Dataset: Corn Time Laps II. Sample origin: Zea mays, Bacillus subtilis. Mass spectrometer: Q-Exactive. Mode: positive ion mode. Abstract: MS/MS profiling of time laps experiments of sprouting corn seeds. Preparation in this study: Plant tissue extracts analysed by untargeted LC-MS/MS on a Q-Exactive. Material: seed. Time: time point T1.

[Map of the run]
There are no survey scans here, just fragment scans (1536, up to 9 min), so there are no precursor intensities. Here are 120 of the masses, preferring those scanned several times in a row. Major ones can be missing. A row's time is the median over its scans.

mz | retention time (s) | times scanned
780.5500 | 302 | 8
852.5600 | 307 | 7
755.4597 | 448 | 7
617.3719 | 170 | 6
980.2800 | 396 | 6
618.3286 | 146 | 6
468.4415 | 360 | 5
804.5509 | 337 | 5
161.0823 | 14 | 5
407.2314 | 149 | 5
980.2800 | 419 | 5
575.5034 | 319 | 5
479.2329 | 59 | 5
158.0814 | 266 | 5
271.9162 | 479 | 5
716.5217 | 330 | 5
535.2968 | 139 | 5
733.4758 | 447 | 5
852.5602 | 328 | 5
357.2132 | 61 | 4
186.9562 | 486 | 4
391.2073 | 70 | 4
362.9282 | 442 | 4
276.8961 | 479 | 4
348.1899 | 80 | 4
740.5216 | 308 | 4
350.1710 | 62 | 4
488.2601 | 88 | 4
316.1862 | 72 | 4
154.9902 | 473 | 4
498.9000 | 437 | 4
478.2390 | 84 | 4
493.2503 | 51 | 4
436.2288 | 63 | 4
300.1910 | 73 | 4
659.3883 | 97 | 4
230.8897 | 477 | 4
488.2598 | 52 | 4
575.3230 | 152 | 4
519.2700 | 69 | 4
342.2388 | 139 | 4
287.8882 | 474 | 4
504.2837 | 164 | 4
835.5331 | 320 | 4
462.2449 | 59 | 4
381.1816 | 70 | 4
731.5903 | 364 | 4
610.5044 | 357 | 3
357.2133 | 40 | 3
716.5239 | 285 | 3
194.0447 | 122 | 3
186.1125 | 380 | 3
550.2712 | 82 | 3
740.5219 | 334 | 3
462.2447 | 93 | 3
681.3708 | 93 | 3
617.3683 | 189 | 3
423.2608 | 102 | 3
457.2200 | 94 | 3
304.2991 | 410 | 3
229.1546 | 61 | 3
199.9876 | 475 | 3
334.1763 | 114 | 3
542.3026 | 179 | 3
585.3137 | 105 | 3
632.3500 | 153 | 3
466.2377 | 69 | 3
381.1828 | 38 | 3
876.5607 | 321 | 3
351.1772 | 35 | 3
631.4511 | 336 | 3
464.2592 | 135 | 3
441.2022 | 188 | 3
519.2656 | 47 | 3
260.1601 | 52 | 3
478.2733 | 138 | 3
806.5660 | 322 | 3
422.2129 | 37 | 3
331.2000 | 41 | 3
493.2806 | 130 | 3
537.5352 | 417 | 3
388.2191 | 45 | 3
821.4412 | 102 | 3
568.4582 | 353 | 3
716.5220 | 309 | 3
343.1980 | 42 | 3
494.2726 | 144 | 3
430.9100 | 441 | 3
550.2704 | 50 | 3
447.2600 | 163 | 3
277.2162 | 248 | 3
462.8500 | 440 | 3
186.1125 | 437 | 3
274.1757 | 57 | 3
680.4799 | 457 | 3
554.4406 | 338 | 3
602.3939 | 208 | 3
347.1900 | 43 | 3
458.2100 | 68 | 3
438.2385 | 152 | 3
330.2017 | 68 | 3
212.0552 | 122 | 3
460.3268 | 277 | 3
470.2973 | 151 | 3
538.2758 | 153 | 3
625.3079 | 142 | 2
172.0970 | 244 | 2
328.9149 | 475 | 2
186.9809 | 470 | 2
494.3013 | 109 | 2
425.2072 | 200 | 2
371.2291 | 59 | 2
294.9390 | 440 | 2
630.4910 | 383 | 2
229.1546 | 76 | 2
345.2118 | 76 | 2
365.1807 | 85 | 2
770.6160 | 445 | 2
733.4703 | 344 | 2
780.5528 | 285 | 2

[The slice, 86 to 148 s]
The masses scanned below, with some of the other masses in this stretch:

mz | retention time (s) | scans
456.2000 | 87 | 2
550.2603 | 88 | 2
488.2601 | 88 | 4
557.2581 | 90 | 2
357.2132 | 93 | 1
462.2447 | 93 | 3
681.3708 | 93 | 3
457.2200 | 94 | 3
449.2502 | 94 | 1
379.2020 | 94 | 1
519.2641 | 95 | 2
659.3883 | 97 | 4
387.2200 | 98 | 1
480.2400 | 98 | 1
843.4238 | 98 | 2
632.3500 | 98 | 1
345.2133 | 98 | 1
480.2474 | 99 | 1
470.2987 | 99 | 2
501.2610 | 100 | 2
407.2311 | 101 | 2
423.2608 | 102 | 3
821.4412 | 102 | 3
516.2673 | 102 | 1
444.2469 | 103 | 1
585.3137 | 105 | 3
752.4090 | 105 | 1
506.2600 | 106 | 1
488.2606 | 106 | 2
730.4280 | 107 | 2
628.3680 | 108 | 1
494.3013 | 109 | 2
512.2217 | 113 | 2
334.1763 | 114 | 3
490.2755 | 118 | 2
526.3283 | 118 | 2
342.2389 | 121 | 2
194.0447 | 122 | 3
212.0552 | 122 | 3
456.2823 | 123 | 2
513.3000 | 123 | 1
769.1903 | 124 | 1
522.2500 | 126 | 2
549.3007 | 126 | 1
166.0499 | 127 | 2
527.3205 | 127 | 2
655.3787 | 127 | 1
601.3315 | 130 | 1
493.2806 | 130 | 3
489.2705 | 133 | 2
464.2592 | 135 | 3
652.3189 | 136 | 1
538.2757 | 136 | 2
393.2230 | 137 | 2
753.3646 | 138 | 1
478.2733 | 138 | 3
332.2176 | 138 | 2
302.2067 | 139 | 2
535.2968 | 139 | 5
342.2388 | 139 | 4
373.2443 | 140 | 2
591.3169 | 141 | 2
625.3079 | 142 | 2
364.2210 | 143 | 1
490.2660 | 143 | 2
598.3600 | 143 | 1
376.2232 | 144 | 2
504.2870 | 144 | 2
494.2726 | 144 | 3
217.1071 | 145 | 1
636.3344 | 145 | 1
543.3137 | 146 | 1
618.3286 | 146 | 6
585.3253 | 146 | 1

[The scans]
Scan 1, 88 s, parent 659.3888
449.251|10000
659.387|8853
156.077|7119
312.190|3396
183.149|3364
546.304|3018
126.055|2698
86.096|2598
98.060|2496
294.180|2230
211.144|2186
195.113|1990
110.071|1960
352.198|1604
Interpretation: C32H51N8O7+; most likely C32H50N8O7 as [M+H]+. No structure assigned. (p = 0.85).
Peak assignments: 659.387 C32H51N8O7+ (precursor) | 352.198 C16H26N5O4+ | 294.180 C15H24N3O3+ | 211.144 C11H19N2O2+ | 195.113 C10H15N2O2+ | 183.149 C10H19N2O+ | 156.077 C6H10N3O2+ | 126.055 C6H8NO2+ | 110.071 C5H8N3+ | 98.060 C5H8NO+ | 86.096 C5H12N+
Candidates for C32H50N8O7 [M+H]+, with the chance of each: CC(C)CC(N)C(=O)N1CCCC1C(=O)N1CCCC1C(=O)N1CCCC1C(=O)NC(C(=O)NC(Cc1cnc[nH]1)C(=O)O)C(C)C (in silico): 0.08 | CCC(C)C(N)C(=O)N1CCCC1C(=O)N1CCCC1C(=O)N1CCCC1C(=O)NC(C(=O)NC(Cc1cnc[nH]1)C(=O)O)C(C)C (in silico): 0.04 | not listed: 0.88

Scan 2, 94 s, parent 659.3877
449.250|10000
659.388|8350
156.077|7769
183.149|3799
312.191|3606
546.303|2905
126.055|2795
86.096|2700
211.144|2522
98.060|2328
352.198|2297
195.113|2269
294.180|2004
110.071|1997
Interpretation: C32H51N8O7+; most likely C32H50N8O7 as [M+H]+. No structure assigned. (p = 0.85).
Peak assignments: 659.388 C32H51N8O7+ (precursor) | 546.303 C26H40N7O6+ | 352.198 C16H26N5O4+ | 294.180 C15H24N3O3+ | 211.144 C11H19N2O2+ | 195.113 C10H15N2O2+ | 183.149 C10H19N2O+ | 156.077 C6H10N3O2+ | 126.055 C6H8NO2+ | 110.071 C5H8N3+ | 98.060 C5H8NO+ | 86.096 C5H12N+
Candidates for C32H50N8O7 [M+H]+, with the chance of each: CC(C)CC(N)C(=O)N1CCCC1C(=O)N1CCCC1C(=O)N1CCCC1C(=O)NC(C(=O)NC(Cc1cnc[nH]1)C(=O)O)C(C)C (in silico): 0.08 | CCC(C)C(N)C(=O)N1CCCC1C(=O)N1CCCC1C(=O)N1CCCC1C(=O)NC(C(=O)NC(Cc1cnc[nH]1)C(=O)O)C(C)C (in silico): 0.04 | not listed: 0.88

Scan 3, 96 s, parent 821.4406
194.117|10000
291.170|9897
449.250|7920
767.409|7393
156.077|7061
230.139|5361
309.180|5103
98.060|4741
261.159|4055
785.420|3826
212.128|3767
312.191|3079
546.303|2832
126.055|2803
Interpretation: Losses from the precursor: 2 H2O to 785.420, 3 H2O to 767.409.

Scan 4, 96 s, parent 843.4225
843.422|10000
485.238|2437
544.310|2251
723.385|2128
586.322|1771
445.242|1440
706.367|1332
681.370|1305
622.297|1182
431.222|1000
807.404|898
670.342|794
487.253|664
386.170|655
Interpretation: Ion formula probably C38H60N8NaO12+. (p = 0.51).
Peak assignments: 843.422 C38H60N8NaO12+ (precursor) | 681.370 C32H50N8NaO7+

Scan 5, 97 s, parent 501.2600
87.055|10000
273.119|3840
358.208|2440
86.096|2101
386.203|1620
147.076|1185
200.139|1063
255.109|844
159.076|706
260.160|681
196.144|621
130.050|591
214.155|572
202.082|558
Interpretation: Fragments with one fitting formula: 130.050 C5H8NO3+, 87.055 C3H7N2O+, 86.096 C5H12N+. Formula candidates: C27H37N2O7+, score 0.12.

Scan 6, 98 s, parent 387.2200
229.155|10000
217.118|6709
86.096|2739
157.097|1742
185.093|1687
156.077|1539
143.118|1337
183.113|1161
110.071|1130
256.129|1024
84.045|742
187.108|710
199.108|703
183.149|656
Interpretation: C17H31N4O6+; most likely C17H30N4O6 as [M+H]+. No structure assigned. (p = 0.72).
Peak assignments: 256.129 C11H18N3O4+ | 229.155 C11H21N2O3+ | 217.118 C9H17N2O4+ | 199.108 C9H15N2O3+ | 187.108 C8H15N2O3+ | 185.093 C8H13N2O3+ | 183.149 C10H19N2O+ | 183.113 C9H15N2O2+ | 157.097 C7H13N2O2+ | 156.077 C6H10N3O2+ | 143.118 C7H15N2O+ | 110.071 C5H8N3+ | 86.096 C5H12N+ | 84.045 C4H6NO+

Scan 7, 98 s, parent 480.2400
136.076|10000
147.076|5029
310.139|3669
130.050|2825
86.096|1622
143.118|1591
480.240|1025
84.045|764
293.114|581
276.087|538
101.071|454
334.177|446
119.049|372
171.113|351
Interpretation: Fragments with one fitting formula: 130.050 C5H8NO3+, 86.096 C5H12N+, 84.045 C4H6NO+.

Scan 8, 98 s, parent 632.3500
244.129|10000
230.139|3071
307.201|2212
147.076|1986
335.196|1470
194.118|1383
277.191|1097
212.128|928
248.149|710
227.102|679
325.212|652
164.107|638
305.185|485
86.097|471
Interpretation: C28H50N5O11+; most likely C28H49N5O11 as [M+H]+. No structure assigned. (p = 0.86).
Peak assignments: 335.196 C18H27N2O4+ | 325.212 C17H29N2O4+ | 307.201 C17H27N2O3+ | 305.185 C17H25N2O3+ | 277.191 C16H25N2O2+ | 244.129 C10H18N3O4+ | 227.102 C10H15N2O4+ | 212.128 C11H18NO3+ | 194.118 C11H16NO2+ | 164.107 C10H14NO+ | 147.076 C5H11N2O3+ | 86.097 C5H12N+

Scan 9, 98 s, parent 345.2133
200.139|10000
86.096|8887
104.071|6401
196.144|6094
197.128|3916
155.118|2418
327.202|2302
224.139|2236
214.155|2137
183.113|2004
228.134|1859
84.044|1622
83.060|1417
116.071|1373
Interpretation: C15H29N4O5+; most likely C15H28N4O5 as [M+H]+. No structure assigned. This scan alone may not settle the call. (p = 0.74).
Peak assignments: 327.202 C15H27N4O4+ (H2O lost) | 228.134 C10H18N3O3+ | 224.139 C11H18N3O2+ | 214.155 C10H20N3O2+ | 200.139 C9H18N3O2+ | 197.128 C10H17N2O2+ | 196.144 C10H18N3O+ | 183.113 C9H15N2O2+ | 155.118 C8H15N2O+ | 116.071 C5H10NO2+ | 104.071 C4H10NO2+ | 86.096 C5H12N+ | 84.044 C4H6NO+ | 83.060 C4H7N2+

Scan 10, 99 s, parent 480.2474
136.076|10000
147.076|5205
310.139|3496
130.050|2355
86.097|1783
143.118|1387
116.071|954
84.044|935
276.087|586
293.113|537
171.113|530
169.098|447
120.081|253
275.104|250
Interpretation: Ion formula probably C22H34N5O7+. This scan alone may not settle the call. (p = 0.62).
Peak assignments: 310.139 C14H20N3O5+ | 293.113 C14H17N2O5+ | 276.087 C14H14NO5+ | 171.113 C8H15N2O2+ | 169.098 C8H13N2O2+ | 147.076 C5H11N2O3+ | 143.118 C7H15N2O+ | 136.076 C8H10NO+ | 130.050 C5H8NO3+ | 116.071 C5H10NO2+ | 86.097 C5H12N+ | 84.044 C4H6NO+

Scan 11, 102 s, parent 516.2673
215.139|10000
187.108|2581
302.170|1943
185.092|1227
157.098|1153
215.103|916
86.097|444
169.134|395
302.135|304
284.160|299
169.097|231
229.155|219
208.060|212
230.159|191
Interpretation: C22H38N5O9+; most likely C22H37N5O9 as [M+H]+. No structure assigned. (p = 0.99). Likely class: Polypeptides.
Peak assignments: 302.170 C13H24N3O5+ | 215.139 C10H19N2O3+ | 215.103 C9H15N2O4+ | 187.108 C8H15N2O3+ | 185.092 C8H13N2O3+ | 157.098 C7H13N2O2+ | 86.097 C5H12N+
Candidates for C22H37N5O9 [M+H]+, with the chance of each: CC(C)C(NC(=O)C1CCCN1C(=O)C(CO)NC(=O)C(NC(=O)C(N)CC(=O)O)C(C)C)C(=O)O (in silico): 0.12 | not listed: 0.88

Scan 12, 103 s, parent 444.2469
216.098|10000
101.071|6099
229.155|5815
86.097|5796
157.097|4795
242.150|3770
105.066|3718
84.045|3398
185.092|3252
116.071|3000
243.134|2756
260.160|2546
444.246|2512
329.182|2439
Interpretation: C19H34N5O7+; most likely C19H33N5O7 as [M+H]+. No structure assigned. (p = 0.99).
Peak assignments: 444.246 C19H34N5O7+ (precursor) | 329.182 C14H25N4O5+ | 260.160 C11H22N3O4+ | 243.134 C11H19N2O4+ | 242.150 C11H20N3O3+ | 229.155 C11H21N2O3+ | 216.098 C8H14N3O4+ | 185.092 C8H13N2O3+ | 157.097 C7H13N2O2+ | 116.071 C5H10NO2+ | 105.066 C3H9N2O2+ | 101.071 C4H9N2O+ | 86.097 C5H12N+ | 84.045 C4H6NO+

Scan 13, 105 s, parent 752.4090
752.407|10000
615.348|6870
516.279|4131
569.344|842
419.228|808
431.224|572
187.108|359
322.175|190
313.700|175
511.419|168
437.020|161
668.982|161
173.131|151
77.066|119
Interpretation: C35H55N9NaO8+; most likely C35H55N9O8 as [M+Na]+. No structure assigned. Another ion of the same compound would help confirm this. (p = 0.81).
Peak assignments: 752.407 C35H55N9NaO8+ (precursor) | 187.108 C8H15N2O3+

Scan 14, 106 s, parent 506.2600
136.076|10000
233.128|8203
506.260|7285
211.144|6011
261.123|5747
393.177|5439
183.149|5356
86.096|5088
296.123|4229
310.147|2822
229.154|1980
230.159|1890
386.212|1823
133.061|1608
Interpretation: C24H36N5O7+; most likely C24H35N5O7 as [M+H]+. No structure assigned. (p = 0.99).
Peak assignments: 506.260 C24H36N5O7+ (precursor) | 393.177 C18H25N4O6+ | 296.123 C13H18N3O5+ | 261.123 C14H17N2O3+ | 233.128 C13H17N2O2+ | 229.154 C11H21N2O3+ | 211.144 C11H19N2O2+ | 183.149 C10H19N2O+ | 136.076 C8H10NO+ | 133.061 C4H9N2O3+ | 86.096 C5H12N+
Candidates for C24H35N5O7 [M+H]+, with the chance of each: CC(C)CC(N)C(=O)N1CCCC1C(=O)NC(Cc1ccc(O)cc1)C(=O)NC(CC(N)=O)C(=O)O (in silico): 0.06 | CCC(C)C(N)C(=O)N1CCCC1C(=O)NC(Cc1ccc(O)cc1)C(=O)NC(CC(N)=O)C(=O)O (in silico): 0.04 | not listed: 0.90

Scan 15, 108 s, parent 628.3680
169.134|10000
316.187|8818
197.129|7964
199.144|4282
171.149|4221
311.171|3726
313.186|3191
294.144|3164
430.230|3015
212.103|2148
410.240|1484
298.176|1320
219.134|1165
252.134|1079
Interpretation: C28H50N7O9+; most likely C28H49N7O9 as [M+H]+. No structure assigned. (p = 0.93). Likely class: Polypeptides.
Peak assignments: 430.230 C18H32N5O7+ | 252.134 C12H18N3O3+ | 212.103 C9H14N3O3+ | 199.144 C10H19N2O2+ | 197.129 C10H17N2O2+ | 171.149 C9H19N2O+ | 169.134 C9H17N2O+

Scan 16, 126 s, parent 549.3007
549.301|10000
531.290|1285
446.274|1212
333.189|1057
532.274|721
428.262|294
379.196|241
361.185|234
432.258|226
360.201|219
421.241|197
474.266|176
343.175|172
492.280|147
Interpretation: C24H42N6NaO7+; most likely C24H42N6O7 as [M+Na]+. No structure assigned. (p = 0.99).
Peak assignments: 549.301 C24H42N6NaO7+ (precursor) | 532.274 C24H39N5NaO7+ (NH3 lost) | 531.290 C24H40N6NaO6+ (H2O lost) | 474.266 C22H37N5NaO5+ (C2H5NO2 lost)

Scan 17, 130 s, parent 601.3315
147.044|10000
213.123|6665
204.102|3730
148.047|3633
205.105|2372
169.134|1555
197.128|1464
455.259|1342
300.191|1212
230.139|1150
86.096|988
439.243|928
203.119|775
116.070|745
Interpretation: Fragments with one fitting formula: 116.070 C5H10NO2+, 86.096 C5H12N+.

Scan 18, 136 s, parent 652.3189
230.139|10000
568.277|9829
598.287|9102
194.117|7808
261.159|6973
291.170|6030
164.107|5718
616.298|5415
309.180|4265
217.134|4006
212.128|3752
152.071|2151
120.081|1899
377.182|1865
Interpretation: C30H46N5O11+; most likely C30H45N5O11 as [M+H]+. No structure assigned. (p = 0.73).
Peak assignments: 616.298 C30H42N5O9+ (2 H2O lost) | 598.287 C30H40N5O8+ (3 H2O lost) | 309.180 C16H25N2O4+ | 291.170 C16H23N2O3+ | 261.159 C15H21N2O2+ | 217.134 C13H17N2O+ | 212.128 C11H18NO3+ | 194.117 C11H16NO2+ | 164.107 C10H14NO+ | 152.071 C8H10NO2+ | 120.081 C8H10N+

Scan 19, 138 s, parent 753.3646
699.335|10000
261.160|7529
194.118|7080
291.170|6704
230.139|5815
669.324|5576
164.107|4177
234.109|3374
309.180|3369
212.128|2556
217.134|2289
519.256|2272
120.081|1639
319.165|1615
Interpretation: Losses from the precursor: 3 H2O to 699.335. Fragments with one fitting formula: 120.081 C8H10N+. Formula candidates: C33H57N2O17+, score 0.11.

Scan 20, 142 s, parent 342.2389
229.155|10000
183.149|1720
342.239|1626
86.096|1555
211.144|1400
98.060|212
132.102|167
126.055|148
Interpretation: [M+H]+, C17H31N3O4, CCC(C)C(N)C(=O)N1CCCC1C(=O)NC(C(=O)O)C(C)CC, diprotin A [level 2] Stereochemistry is not determined. Belongs to Organic acids and derivatives / Carboxylic acids and derivatives.
Peak assignments: 342.239 C17H32N3O4+ (precursor) | 229.155 C11H21N2O3+ | 211.144 C11H19N2O2+ | 183.149 C10H19N2O+ | 132.102 C6H14NO2+ | 126.055 C6H8NO2+ | 98.060 C5H8NO+ | 86.096 C5H12N+

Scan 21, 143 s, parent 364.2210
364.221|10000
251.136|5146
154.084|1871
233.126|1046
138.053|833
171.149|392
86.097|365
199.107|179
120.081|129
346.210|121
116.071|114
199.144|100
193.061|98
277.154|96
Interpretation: Comes out with scan 20, and together they fit one molecule, C17H31N3O4, as [M+H]+ there and [M+Na]+ here. [M+Na]+ of C17H31N3O4; a weak lead is diprotin A, CCC(C)C(N)C(=O)N1CCCC1C(=O)NC(C(=O)O)C(C)CC or something close to it. (p = 0.58).
Peak assignments: 364.221 C17H31N3NaO4+ (precursor) | 251.136 C11H20N2NaO3+ | 233.126 C11H18N2NaO2+ | 171.149 C9H19N2O+ | 154.084 C6H13NNaO2+ | 138.053 C5H9NNaO2+ | 86.097 C5H12N+
Candidates for C17H31N3O4 [M+Na]+, with the chance of each: diprotin A, CCC(C)C(N)C(=O)N1CCCC1C(=O)NC(C(=O)O)C(C)CC: 0.19 | not listed: 0.81

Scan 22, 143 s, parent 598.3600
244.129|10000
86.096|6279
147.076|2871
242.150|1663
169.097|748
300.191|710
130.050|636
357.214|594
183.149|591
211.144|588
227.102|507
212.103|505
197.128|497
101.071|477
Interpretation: C27H48N7O8+; most likely C27H47N7O8 as [M+H]+. No structure assigned. (p = 0.92). Likely class: Polypeptides.
Peak assignments: 357.214 C16H29N4O5+ | 242.150 C11H20N3O3+ | 227.102 C10H15N2O4+ | 212.103 C9H14N3O3+ | 211.144 C11H19N2O2+ | 197.128 C10H17N2O2+ | 183.149 C10H19N2O+ | 169.097 C8H13N2O2+ | 147.076 C5H11N2O3+ | 130.050 C5H8NO3+ | 101.071 C4H9N2O+ | 86.096 C5H12N+

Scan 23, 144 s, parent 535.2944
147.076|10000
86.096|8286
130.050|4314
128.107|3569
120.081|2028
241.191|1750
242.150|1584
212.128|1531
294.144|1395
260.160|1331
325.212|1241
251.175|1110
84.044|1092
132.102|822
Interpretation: Ion formula probably C23H43N4O10+. (p = 0.58).
Peak assignments: 325.212 C17H29N2O4+ | 294.144 C14H20N3O4+ | 260.160 C11H22N3O4+ | 251.175 C14H23N2O2+ | 242.150 C11H20N3O3+ | 241.191 C13H25N2O2+ | 212.128 C11H18NO3+ | 147.076 C5H11N2O3+ | 132.102 C6H14NO2+ | 130.050 C5H8NO3+ | 128.107 C7H14NO+ | 120.081 C8H10N+ | 86.096 C5H12N+ | 84.044 C4H6NO+

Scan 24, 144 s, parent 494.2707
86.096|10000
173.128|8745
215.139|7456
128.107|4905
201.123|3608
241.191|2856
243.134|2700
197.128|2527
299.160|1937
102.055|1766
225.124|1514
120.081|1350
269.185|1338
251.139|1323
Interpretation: C21H40N3O10+; most likely C21H39N3O10 as [M+H]+. No structure assigned. (p = 0.85).
Peak assignments: 299.160 C14H23N2O5+ | 269.185 C14H25N2O3+ | 251.139 C13H19N2O3+ | 243.134 C11H19N2O4+ | 241.191 C13H25N2O2+ | 225.124 C11H17N2O3+ | 215.139 C10H19N2O3+ | 201.123 C9H17N2O3+ | 197.128 C10H17N2O2+ | 173.128 C8H17N2O2+ | 128.107 C7H14NO+ | 120.081 C8H10N+ | 102.055 C4H8NO2+ | 86.096 C5H12N+

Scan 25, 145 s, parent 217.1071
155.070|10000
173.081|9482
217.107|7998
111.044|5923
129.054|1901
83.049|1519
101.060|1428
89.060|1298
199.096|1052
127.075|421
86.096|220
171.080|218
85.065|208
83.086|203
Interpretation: [M+H]+ of C10H16O5; best candidate, uncertain: Lactone G (AA-DEG), O=C1CCCCC(=O)OCCOCCO1. (p = 0.62).
Peak assignments: 217.107 C10H17O5+ (precursor) | 199.096 C10H15O4+ (H2O lost) | 173.081 C8H13O4+ (C2H4O lost) | 155.070 C8H11O3+ (C2H6O2 lost) | 129.054 C6H9O3+ (C4H8O2 lost) | 127.075 C7H11O2+ (C3H6O3 lost) | 111.044 C6H7O2+ | 101.060 C5H9O2+ | 89.060 C4H9O2+ | 83.049 C5H7O+
Candidates for C10H16O5 [M+H]+, with the chance of each: Lactone G (AA-DEG), O=C1CCCCC(=O)OCCOCCO1: 0.62 | not listed: 0.38

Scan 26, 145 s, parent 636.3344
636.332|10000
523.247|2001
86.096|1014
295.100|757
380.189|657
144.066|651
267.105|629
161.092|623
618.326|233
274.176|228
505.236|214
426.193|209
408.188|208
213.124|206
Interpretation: C27H47N7NaO9+; most likely C27H47N7O9 as [M+Na]+. No structure assigned. (p = 0.92). Likely class: Polypeptides. Another ion of the same compound would help confirm this.
Peak assignments: 636.332 C27H47N7NaO9+ (precursor) | 618.326 C27H45N7NaO8+ (H2O lost) | 505.236 C21H34N6NaO7+ | 161.092 C6H13N2O3+ | 144.066 C6H10NO3+ | 86.096 C5H12N+

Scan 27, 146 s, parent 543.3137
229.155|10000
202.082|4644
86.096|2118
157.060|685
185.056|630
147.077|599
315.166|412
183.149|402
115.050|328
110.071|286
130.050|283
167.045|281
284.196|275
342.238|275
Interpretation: C24H43N6O8+; most likely C24H42N6O8 as [M+H]+. No structure assigned. (p = 0.78).
Peak assignments: 315.166 C13H23N4O5+ | 229.155 C11H21N2O3+ | 202.082 C7H12N3O4+ | 183.149 C10H19N2O+ | 157.060 C6H9N2O3+ | 147.077 C5H11N2O3+ | 86.096 C5H12N+

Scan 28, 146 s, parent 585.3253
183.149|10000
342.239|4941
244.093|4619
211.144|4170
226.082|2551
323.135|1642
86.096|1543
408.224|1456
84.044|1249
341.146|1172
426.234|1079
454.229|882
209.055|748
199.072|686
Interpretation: C26H45N6O9+; most likely C26H44N6O9 as [M+H]+. No structure assigned. (p = 0.87). Likely class: Polypeptides. This scan alone may not settle the call.
Peak assignments: 454.229 C20H32N5O7+ | 426.234 C19H32N5O6+ | 342.239 C17H32N3O4+ | 341.146 C14H21N4O6+ | 244.093 C9H14N3O5+ | 226.082 C9H12N3O4+ | 211.144 C11H19N2O2+ | 209.055 C9H9N2O4+ | 183.149 C10H19N2O+ | 86.096 C5H12N+ | 84.044 C4H6NO+

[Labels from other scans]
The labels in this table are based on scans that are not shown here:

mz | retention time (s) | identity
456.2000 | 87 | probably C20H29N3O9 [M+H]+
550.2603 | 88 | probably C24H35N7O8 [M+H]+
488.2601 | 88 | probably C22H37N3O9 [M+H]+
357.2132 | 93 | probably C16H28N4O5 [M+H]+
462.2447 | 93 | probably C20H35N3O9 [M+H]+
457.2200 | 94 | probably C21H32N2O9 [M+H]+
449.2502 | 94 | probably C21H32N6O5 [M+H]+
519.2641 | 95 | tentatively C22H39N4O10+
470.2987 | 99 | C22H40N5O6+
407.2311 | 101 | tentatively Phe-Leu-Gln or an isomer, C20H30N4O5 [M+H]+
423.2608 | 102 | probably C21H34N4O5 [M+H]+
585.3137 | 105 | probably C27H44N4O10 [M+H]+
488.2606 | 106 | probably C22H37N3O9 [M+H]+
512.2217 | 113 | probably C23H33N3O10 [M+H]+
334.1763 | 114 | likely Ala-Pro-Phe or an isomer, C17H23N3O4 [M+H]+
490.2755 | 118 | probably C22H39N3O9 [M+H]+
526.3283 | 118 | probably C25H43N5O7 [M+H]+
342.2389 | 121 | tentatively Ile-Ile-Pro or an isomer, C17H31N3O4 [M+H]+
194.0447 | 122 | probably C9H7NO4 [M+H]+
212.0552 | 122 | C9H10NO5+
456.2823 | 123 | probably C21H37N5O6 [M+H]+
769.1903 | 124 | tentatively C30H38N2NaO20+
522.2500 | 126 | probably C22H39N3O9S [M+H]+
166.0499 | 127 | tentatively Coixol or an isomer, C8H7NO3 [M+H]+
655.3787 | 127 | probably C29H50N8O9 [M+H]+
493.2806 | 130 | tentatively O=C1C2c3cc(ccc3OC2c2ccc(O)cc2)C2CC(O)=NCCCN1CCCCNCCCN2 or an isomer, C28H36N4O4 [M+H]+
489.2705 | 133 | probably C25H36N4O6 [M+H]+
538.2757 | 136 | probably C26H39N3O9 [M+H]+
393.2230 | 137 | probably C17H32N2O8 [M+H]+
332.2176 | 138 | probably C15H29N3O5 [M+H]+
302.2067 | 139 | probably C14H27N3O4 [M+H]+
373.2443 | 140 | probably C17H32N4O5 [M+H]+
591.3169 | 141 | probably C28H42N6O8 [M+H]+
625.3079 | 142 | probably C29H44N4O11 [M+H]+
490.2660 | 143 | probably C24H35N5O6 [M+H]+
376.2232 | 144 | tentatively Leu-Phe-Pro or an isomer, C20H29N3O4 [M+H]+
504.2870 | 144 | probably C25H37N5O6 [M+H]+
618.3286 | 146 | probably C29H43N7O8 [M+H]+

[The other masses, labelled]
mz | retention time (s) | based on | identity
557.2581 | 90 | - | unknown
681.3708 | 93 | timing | probably [M+Na]+ of the molecule that gives 659.3883 (C32H50N8O7)
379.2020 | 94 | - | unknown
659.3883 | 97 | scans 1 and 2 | probably C32H50N8O7 [M+H]+
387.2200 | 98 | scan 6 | probably C17H30N4O6 [M+H]+
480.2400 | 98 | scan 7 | unknown
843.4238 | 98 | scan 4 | tentatively C38H60N8NaO12+
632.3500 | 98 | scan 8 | probably C28H49N5O11 [M+H]+
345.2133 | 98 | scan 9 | probably C15H28N4O5 [M+H]+
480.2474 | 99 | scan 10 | tentatively C22H34N5O7+
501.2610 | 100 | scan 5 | unknown
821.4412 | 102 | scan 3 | unknown
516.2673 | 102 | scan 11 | probably C22H37N5O9 [M+H]+
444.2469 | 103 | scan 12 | probably C19H33N5O7 [M+H]+
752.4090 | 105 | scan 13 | probably C35H55N9O8 [M+Na]+
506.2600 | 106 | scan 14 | probably C24H35N5O7 [M+H]+
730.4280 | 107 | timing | probably [M+H]+ of the molecule that gives 752.4090 (C35H55N9O8)
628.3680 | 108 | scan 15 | probably C28H49N7O9 [M+H]+
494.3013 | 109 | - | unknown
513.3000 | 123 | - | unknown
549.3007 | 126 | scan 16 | probably C24H42N6O7 [M+Na]+
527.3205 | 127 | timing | probably [M+H]+ of the molecule that gives 549.3007 (C24H42N6O7)
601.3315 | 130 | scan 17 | unknown
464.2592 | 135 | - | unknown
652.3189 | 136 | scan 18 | probably C30H45N5O11 [M+H]+
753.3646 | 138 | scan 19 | unknown
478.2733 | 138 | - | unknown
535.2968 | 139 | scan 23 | tentatively C23H43N4O10+
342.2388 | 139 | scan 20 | putatively diprotin A or an isomer, C17H31N3O4 [M+H]+
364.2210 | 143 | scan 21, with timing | probably [M+Na]+ of the molecule that gives 342.2388 (putatively diprotin A or an isomer)
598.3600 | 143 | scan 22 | probably C27H47N7O8 [M+H]+
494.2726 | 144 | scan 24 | probably C21H39N3O10 [M+H]+
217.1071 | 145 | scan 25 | tentatively Lactone G (AA-DEG), C10H16O5 [M+H]+, usually a lab contaminant
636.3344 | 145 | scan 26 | probably C27H47N7O9 [M+Na]+
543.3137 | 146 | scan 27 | probably C24H42N6O8 [M+H]+
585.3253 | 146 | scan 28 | probably C26H44N6O9 [M+H]+

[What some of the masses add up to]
- At 97 s, 2 masses probably come from one molecule, C32H50N8O7: 659.3883 [M+H]+ and 681.3708 [M+Na]+.
- At 105 s, 2 masses probably come from one molecule, C35H55N9O8: 752.4090 [M+Na]+ and 730.4280 [M+H]+.
- At 126 s, 2 masses probably come from one molecule, C24H42N6O7: 549.3007 [M+Na]+ and 527.3205 [M+H]+.
- At 139 s, 2 masses probably come from one molecule, putatively diprotin A or an isomer (C17H31N3O4): 342.2388 [M+H]+ and 364.2210 [M+Na]+.